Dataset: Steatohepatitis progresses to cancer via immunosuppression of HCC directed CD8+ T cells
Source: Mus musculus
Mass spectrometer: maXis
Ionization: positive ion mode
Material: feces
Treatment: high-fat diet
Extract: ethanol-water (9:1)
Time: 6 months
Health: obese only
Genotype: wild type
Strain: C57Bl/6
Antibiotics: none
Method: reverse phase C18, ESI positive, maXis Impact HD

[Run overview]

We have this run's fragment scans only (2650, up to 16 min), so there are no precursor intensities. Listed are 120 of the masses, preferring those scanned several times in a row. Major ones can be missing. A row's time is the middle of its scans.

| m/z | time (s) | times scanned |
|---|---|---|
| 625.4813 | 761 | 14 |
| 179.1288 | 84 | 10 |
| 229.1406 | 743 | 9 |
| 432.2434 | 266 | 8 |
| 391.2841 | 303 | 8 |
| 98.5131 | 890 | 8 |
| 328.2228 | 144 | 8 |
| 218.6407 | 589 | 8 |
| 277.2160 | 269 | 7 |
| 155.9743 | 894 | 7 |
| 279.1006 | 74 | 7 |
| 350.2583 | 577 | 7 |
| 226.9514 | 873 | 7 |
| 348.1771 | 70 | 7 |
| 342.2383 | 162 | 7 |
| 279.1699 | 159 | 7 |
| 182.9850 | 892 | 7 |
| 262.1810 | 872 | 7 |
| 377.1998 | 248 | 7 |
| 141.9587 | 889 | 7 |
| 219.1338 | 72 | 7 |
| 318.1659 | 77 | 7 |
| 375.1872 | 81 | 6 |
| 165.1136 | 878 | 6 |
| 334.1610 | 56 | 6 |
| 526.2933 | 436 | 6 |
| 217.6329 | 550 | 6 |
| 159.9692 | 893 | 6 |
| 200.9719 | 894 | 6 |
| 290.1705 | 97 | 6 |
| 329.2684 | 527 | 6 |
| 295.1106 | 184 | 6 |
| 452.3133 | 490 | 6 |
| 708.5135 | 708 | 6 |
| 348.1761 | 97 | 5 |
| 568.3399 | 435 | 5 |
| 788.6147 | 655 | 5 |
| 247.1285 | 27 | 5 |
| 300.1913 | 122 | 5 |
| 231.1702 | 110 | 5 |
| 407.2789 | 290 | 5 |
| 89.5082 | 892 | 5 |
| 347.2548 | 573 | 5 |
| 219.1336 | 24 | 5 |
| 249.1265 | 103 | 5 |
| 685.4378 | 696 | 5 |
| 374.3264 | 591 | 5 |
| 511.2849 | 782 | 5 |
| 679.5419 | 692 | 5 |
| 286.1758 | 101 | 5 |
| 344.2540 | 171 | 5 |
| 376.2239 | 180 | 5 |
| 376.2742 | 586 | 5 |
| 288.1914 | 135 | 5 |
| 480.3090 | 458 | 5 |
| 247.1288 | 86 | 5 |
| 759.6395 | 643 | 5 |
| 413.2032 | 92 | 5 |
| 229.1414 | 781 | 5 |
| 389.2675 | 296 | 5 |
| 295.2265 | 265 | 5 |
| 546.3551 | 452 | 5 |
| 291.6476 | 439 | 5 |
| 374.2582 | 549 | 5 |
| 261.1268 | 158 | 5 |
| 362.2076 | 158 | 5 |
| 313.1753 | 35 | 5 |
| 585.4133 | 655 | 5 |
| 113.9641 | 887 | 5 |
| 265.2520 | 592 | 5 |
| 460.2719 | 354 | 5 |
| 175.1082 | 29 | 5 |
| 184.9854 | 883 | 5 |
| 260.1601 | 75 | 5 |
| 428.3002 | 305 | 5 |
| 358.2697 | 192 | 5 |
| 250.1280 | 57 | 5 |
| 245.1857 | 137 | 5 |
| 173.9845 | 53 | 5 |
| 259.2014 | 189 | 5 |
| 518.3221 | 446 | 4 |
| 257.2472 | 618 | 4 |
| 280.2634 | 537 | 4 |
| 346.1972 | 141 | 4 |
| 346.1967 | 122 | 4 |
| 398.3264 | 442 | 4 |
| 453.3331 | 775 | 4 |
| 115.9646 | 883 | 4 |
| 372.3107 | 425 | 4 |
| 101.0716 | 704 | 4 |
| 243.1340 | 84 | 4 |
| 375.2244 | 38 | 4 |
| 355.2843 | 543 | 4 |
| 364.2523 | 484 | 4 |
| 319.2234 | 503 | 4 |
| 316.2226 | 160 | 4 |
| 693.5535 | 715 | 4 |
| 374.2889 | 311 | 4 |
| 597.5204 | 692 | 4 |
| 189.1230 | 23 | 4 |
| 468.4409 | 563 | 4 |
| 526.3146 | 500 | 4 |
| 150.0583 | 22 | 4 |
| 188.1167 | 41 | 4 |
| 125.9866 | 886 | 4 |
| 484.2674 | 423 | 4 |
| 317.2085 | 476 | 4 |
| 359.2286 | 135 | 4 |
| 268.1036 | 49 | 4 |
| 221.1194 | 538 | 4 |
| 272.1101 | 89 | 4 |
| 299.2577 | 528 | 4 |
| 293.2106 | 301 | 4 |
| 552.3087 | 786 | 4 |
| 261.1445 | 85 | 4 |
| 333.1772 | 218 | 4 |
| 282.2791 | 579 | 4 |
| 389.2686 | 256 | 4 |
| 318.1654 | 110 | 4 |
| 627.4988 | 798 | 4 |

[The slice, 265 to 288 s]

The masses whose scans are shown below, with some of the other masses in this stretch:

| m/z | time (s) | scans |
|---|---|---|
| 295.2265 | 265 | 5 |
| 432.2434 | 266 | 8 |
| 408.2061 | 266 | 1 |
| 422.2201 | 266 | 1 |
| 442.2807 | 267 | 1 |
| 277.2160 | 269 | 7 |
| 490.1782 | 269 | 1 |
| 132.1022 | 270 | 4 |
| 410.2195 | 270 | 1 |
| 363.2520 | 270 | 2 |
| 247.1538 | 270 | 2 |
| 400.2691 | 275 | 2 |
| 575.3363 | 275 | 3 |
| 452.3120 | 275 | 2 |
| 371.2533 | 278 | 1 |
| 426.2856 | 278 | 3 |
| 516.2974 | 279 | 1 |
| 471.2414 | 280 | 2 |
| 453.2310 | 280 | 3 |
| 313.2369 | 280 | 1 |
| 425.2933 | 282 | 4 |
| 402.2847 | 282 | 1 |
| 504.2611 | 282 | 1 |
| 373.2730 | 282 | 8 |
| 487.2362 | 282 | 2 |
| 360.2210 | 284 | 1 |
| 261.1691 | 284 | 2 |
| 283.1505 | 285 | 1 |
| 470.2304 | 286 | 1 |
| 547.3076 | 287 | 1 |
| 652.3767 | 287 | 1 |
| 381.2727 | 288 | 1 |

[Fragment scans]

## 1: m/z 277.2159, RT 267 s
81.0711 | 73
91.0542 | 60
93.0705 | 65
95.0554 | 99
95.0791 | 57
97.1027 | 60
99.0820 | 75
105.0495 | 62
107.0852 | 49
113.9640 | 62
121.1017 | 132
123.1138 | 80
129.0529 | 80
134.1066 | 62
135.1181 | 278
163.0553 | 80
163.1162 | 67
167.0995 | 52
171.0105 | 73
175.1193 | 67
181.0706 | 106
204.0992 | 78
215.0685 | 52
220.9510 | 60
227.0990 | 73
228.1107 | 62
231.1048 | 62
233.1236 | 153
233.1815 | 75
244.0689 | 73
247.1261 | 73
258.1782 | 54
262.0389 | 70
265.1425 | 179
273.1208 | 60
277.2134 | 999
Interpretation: Low-mass fragments fit 121.1017 C9H13+, 107.0852 C8H11+, 93.0705 C7H9+, 91.0542 C7H7+. Often a marker: 91.0542 (benzyl or tropylium); isomers are possible.

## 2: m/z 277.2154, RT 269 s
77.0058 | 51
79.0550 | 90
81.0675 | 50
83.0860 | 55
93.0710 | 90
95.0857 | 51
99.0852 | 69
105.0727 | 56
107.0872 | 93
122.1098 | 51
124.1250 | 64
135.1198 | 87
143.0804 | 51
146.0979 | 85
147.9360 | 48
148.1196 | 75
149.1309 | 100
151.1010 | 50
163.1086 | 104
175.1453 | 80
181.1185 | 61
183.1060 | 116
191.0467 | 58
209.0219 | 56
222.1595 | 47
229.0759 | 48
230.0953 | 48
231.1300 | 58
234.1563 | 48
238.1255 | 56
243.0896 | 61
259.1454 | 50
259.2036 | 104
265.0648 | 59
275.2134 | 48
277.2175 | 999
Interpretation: Ion formula probably C18H29O2+.

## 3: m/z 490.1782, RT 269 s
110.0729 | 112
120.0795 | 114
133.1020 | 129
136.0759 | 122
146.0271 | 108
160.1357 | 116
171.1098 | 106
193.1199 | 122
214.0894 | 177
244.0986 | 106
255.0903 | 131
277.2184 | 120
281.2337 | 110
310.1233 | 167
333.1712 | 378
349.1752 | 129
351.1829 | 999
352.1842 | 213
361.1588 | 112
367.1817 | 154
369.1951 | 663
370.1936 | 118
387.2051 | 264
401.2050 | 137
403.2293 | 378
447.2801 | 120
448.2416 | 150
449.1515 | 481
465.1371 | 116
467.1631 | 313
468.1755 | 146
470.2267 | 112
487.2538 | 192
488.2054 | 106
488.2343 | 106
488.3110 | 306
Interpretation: Low-mass fragments fit 136.0759 C8H10NO+, 133.1020 C10H13+.

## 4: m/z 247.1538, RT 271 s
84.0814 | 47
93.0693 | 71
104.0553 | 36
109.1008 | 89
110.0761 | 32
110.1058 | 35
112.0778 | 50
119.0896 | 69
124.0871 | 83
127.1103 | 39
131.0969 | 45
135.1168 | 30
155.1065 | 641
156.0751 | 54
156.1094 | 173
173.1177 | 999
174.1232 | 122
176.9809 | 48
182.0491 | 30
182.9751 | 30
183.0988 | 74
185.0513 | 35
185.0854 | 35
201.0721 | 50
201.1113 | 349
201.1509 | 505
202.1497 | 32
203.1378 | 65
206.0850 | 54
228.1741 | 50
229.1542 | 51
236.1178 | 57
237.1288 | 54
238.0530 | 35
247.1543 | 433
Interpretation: Ion C12H23O5+, likely [M+H]+ of C12H22O5; structure open. A better scan would help confirm this.
Annotated peaks:
- 247.1543: C12H23O5+ (precursor)
- 173.1177: C9H17O3+ (C3H6O2 lost)
- 155.1065: C9H15O2+ (C3H8O3 lost)
- 109.1008: C8H13+ (C4H10O5 lost)
- 93.0693: C7H9+

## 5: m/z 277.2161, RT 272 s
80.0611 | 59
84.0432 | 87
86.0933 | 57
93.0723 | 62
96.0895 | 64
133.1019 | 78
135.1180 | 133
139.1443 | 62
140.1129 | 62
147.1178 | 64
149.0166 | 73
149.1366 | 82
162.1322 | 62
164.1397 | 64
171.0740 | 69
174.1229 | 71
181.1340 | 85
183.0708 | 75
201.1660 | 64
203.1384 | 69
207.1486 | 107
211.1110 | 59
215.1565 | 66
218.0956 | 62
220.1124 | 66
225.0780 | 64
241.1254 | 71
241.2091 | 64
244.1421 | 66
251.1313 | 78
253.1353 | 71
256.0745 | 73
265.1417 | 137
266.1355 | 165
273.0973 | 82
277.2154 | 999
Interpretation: Ion formula probably C18H29O2+.

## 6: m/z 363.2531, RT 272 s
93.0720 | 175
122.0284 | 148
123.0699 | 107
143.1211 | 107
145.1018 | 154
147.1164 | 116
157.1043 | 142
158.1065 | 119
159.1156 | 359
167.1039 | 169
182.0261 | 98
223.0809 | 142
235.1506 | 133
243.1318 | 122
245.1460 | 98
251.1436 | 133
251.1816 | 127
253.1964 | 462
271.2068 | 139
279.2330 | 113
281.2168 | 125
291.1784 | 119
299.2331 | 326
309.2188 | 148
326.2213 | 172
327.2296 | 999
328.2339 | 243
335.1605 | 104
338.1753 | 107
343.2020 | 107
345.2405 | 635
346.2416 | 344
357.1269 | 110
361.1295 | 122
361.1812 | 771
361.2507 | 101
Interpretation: Low-mass fragments fit 147.1164 C11H15+, 145.1018 C11H13+.

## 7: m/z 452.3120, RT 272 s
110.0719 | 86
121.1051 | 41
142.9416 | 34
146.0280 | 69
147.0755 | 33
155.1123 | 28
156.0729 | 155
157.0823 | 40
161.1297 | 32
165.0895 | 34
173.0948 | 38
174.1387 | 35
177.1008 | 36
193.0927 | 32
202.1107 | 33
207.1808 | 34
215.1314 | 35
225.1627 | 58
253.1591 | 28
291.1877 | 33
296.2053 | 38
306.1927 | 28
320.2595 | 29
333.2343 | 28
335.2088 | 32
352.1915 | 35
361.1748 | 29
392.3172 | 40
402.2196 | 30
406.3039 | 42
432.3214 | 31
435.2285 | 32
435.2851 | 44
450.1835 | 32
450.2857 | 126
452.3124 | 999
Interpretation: Ion formula probably C24H42N3O5+. A better scan would help confirm this.

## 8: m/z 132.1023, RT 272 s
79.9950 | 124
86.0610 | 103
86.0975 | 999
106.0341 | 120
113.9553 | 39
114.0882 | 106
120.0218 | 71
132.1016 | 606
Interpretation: Ion C6H14NO2+, likely [M+H]+ of C6H13NO2; structure open.
Ranked candidates for C6H13NO2 [M+H]+:
- Leucine, CC(C)CC(N)C(=O)O 10%
- not listed 90%
Annotated peaks:
- 132.1016: C6H14NO2+ (precursor)
- 86.0975: C5H12N+ (CH2O2 lost)
- 86.0610: C4H8NO+ (C2H6O lost)

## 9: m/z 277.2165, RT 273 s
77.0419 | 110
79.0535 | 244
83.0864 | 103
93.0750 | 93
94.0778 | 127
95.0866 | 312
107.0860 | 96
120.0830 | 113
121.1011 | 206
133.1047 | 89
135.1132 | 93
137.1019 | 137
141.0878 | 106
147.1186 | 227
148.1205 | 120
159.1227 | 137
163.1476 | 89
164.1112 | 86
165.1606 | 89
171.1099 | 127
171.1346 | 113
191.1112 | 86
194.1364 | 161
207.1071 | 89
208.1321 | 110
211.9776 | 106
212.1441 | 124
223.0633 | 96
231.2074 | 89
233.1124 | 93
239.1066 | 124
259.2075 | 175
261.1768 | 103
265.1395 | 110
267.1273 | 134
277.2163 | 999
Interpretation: Ion formula probably C18H29O2+.

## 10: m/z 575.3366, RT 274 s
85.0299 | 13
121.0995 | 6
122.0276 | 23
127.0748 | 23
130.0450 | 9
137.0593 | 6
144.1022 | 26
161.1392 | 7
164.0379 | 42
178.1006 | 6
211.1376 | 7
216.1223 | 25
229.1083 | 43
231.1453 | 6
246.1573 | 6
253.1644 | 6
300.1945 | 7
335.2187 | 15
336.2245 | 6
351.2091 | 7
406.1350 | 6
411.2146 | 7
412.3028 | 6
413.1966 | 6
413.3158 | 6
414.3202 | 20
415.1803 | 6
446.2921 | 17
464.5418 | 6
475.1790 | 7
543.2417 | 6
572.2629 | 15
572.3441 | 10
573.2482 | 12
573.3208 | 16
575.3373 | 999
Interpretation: Low-mass fragments fit 161.1392 C6H17N4O+, 144.1022 C7H14NO2+.

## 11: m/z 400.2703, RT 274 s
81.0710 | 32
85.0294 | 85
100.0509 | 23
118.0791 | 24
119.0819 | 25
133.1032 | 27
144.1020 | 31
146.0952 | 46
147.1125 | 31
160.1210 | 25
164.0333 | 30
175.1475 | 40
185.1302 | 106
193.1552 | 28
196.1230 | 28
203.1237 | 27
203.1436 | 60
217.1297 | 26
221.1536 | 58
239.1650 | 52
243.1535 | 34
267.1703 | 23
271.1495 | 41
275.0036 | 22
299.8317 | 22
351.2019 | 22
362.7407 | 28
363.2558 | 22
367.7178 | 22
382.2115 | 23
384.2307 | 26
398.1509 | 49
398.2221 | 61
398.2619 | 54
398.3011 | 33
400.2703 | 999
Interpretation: Level 3: CAR 14:2;O2 | C21H37NO6 | [M+H]+. Only the carbons, unsaturation and extra oxygens of the chain are known.
Annotated peaks:
- 400.2703: C21H38NO6+ (precursor)
- 239.1650: C14H23O3+ (C7H15NO3 lost)
- 221.1536: C14H21O2+ (C7H17NO4 lost)
- 203.1436: C14H19O+
- 175.1475: C13H19+
- 144.1020: C7H14NO2+
- 85.0294: C4H5O2+
- 81.0710: C6H9+

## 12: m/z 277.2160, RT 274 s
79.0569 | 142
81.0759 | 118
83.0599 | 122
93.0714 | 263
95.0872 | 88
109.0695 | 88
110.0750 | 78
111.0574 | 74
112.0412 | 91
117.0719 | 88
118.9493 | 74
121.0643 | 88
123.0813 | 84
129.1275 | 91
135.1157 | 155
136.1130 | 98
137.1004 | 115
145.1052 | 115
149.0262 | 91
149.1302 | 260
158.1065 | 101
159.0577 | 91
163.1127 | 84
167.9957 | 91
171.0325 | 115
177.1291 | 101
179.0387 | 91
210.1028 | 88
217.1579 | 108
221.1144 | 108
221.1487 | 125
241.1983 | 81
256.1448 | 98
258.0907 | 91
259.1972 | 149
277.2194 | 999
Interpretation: Low-mass fragments fit 163.1127 C11H15O+, 123.0813 C8H11O+.

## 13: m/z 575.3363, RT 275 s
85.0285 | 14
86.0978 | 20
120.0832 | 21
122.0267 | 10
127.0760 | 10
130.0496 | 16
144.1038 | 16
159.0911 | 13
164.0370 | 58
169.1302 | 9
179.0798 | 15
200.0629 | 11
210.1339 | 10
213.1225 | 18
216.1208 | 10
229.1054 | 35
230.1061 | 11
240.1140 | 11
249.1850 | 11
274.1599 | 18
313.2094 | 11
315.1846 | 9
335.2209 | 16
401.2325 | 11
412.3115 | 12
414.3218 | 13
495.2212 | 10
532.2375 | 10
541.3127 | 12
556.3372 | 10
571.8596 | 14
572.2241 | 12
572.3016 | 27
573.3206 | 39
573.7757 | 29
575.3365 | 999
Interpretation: Low-mass fragments fit 159.0911 C10H11N2+, 130.0496 C5H8NO3+, 127.0760 C7H11O2+, 85.0285 C4H5O2+. Often a marker: 159.0911 (tryptophan immonium); isomers are possible.

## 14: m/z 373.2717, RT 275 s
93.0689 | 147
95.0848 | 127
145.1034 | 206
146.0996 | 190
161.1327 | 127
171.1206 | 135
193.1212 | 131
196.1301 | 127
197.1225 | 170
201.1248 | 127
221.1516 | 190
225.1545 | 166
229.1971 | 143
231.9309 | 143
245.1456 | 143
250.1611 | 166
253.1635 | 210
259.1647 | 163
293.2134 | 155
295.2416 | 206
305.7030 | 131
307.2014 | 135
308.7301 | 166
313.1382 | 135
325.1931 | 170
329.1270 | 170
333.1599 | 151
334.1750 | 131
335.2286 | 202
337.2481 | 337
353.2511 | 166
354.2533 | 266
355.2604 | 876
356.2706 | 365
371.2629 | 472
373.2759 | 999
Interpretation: Ion formula probably C24H37O3+. A better scan would help confirm this.

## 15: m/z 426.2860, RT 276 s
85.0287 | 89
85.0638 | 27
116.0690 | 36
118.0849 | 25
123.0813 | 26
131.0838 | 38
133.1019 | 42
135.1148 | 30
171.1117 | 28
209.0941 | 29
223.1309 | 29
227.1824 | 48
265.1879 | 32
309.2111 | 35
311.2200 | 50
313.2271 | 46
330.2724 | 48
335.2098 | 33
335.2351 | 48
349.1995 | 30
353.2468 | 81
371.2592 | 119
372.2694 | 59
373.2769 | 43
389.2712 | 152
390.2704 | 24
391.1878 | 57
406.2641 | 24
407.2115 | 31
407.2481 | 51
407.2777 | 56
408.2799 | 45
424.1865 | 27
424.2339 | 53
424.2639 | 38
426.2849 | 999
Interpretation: Low-mass fragments fit 133.1019 C10H13+, 123.0813 C8H11O+, 85.0287 C4H5O2+.

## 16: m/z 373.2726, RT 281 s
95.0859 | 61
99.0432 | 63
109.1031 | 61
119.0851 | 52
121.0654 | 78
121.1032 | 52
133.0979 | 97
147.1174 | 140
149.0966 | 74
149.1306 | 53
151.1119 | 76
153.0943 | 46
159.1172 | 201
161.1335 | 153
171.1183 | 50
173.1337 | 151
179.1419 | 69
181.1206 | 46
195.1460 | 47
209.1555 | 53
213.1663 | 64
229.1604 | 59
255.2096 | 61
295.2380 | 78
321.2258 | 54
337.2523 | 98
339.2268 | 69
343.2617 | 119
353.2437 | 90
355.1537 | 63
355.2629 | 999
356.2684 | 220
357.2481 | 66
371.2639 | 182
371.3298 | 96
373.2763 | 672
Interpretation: Composition C24H37O3+; not identified further. Likely class: Steroids and steroid derivatives.
Annotated peaks:
- 373.2763: C24H37O3+ (precursor)
- 355.2629: C24H35O2+ (H2O lost)
- 337.2523: C24H33O+ (2 H2O lost)
- 161.1335: C12H17+
- 159.1172: C12H15+
- 151.1119: C10H15O+
- 149.0966: C10H13O+
- 147.1174: C11H15+
- 121.0654: C8H9O+
- 119.0851: C9H11+
- 95.0859: C7H11+

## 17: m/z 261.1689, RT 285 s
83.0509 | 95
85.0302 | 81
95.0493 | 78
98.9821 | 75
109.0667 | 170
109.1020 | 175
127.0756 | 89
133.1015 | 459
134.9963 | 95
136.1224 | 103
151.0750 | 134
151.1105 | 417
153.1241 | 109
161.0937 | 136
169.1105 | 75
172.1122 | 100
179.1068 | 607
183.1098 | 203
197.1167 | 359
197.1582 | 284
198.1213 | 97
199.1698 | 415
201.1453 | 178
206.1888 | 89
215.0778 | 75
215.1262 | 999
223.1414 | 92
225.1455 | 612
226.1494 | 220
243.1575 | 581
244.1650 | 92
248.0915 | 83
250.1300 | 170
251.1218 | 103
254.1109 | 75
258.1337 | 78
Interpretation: Ion formula probably C13H25O5+. A better scan would help confirm this.

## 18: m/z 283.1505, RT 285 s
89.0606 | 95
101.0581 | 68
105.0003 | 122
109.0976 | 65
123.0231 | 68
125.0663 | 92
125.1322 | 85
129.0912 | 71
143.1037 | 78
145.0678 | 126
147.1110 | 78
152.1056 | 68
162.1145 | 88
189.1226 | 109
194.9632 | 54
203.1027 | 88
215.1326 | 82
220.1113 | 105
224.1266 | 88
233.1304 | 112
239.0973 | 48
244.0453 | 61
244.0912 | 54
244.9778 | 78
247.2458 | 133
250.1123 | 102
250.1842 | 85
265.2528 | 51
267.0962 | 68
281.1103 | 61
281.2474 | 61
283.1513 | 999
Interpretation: Ion formula probably C13H24NaO5+. This ion alone may not settle the call.

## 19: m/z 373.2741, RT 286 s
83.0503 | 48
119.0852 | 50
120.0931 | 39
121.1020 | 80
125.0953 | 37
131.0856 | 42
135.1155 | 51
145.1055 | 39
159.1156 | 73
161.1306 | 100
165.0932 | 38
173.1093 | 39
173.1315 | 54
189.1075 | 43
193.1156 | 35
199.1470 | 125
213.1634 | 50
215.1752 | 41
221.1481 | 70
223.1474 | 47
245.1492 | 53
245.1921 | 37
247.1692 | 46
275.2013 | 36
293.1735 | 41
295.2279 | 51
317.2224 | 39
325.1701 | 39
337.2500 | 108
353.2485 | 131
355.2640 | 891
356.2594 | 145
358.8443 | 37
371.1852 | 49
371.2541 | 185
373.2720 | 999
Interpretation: Composition C24H37O3+; not identified further.
Annotated peaks:
- 373.2720: C24H37O3+ (precursor)
- 355.2640: C24H35O2+ (H2O lost)
- 295.2279: C18H31O3+ (C6H6 lost)
- 275.2013: C18H27O2+ (C6H10O lost)
- 247.1692: C16H23O2+ (C8H14O lost)
- 213.1634: C16H21+ (C8H16O3 lost)
- 131.0856: C10H11+
- 125.0953: C8H13O+
- 121.1020: C9H13+
- 119.0852: C9H11+

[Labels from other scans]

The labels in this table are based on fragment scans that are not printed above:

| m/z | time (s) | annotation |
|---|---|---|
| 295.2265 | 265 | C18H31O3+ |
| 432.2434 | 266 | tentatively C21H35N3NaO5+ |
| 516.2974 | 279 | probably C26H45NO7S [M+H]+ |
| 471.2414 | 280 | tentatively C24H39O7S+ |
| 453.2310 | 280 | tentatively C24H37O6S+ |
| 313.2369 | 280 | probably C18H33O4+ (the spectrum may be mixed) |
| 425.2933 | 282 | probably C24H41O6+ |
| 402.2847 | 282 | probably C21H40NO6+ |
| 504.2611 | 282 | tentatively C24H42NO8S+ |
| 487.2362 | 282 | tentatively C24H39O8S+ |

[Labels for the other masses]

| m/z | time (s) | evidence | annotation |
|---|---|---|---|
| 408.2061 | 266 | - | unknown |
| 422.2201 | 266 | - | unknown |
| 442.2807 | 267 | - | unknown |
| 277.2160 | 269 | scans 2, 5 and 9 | tentatively C18H29O2+ |
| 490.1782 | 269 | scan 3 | unknown |
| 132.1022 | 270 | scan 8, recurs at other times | probably C6H13NO2 [M+H]+ (perhaps background, or a peak's tail) |
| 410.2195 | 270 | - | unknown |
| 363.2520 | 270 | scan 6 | unknown |
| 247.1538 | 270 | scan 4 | probably C12H22O5 [M+H]+ |
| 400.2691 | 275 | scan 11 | CAR 14:2;O2, C21H37NO6 [M+H]+ |
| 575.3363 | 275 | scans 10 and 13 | unknown |
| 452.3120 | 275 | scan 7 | tentatively C24H42N3O5+ |
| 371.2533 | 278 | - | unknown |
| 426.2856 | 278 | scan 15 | unknown |
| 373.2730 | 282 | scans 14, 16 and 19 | tentatively C24H37O3+ |
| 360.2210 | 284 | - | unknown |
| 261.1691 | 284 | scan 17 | tentatively C13H25O5+ |
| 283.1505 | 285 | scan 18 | tentatively C13H24NaO5+ |
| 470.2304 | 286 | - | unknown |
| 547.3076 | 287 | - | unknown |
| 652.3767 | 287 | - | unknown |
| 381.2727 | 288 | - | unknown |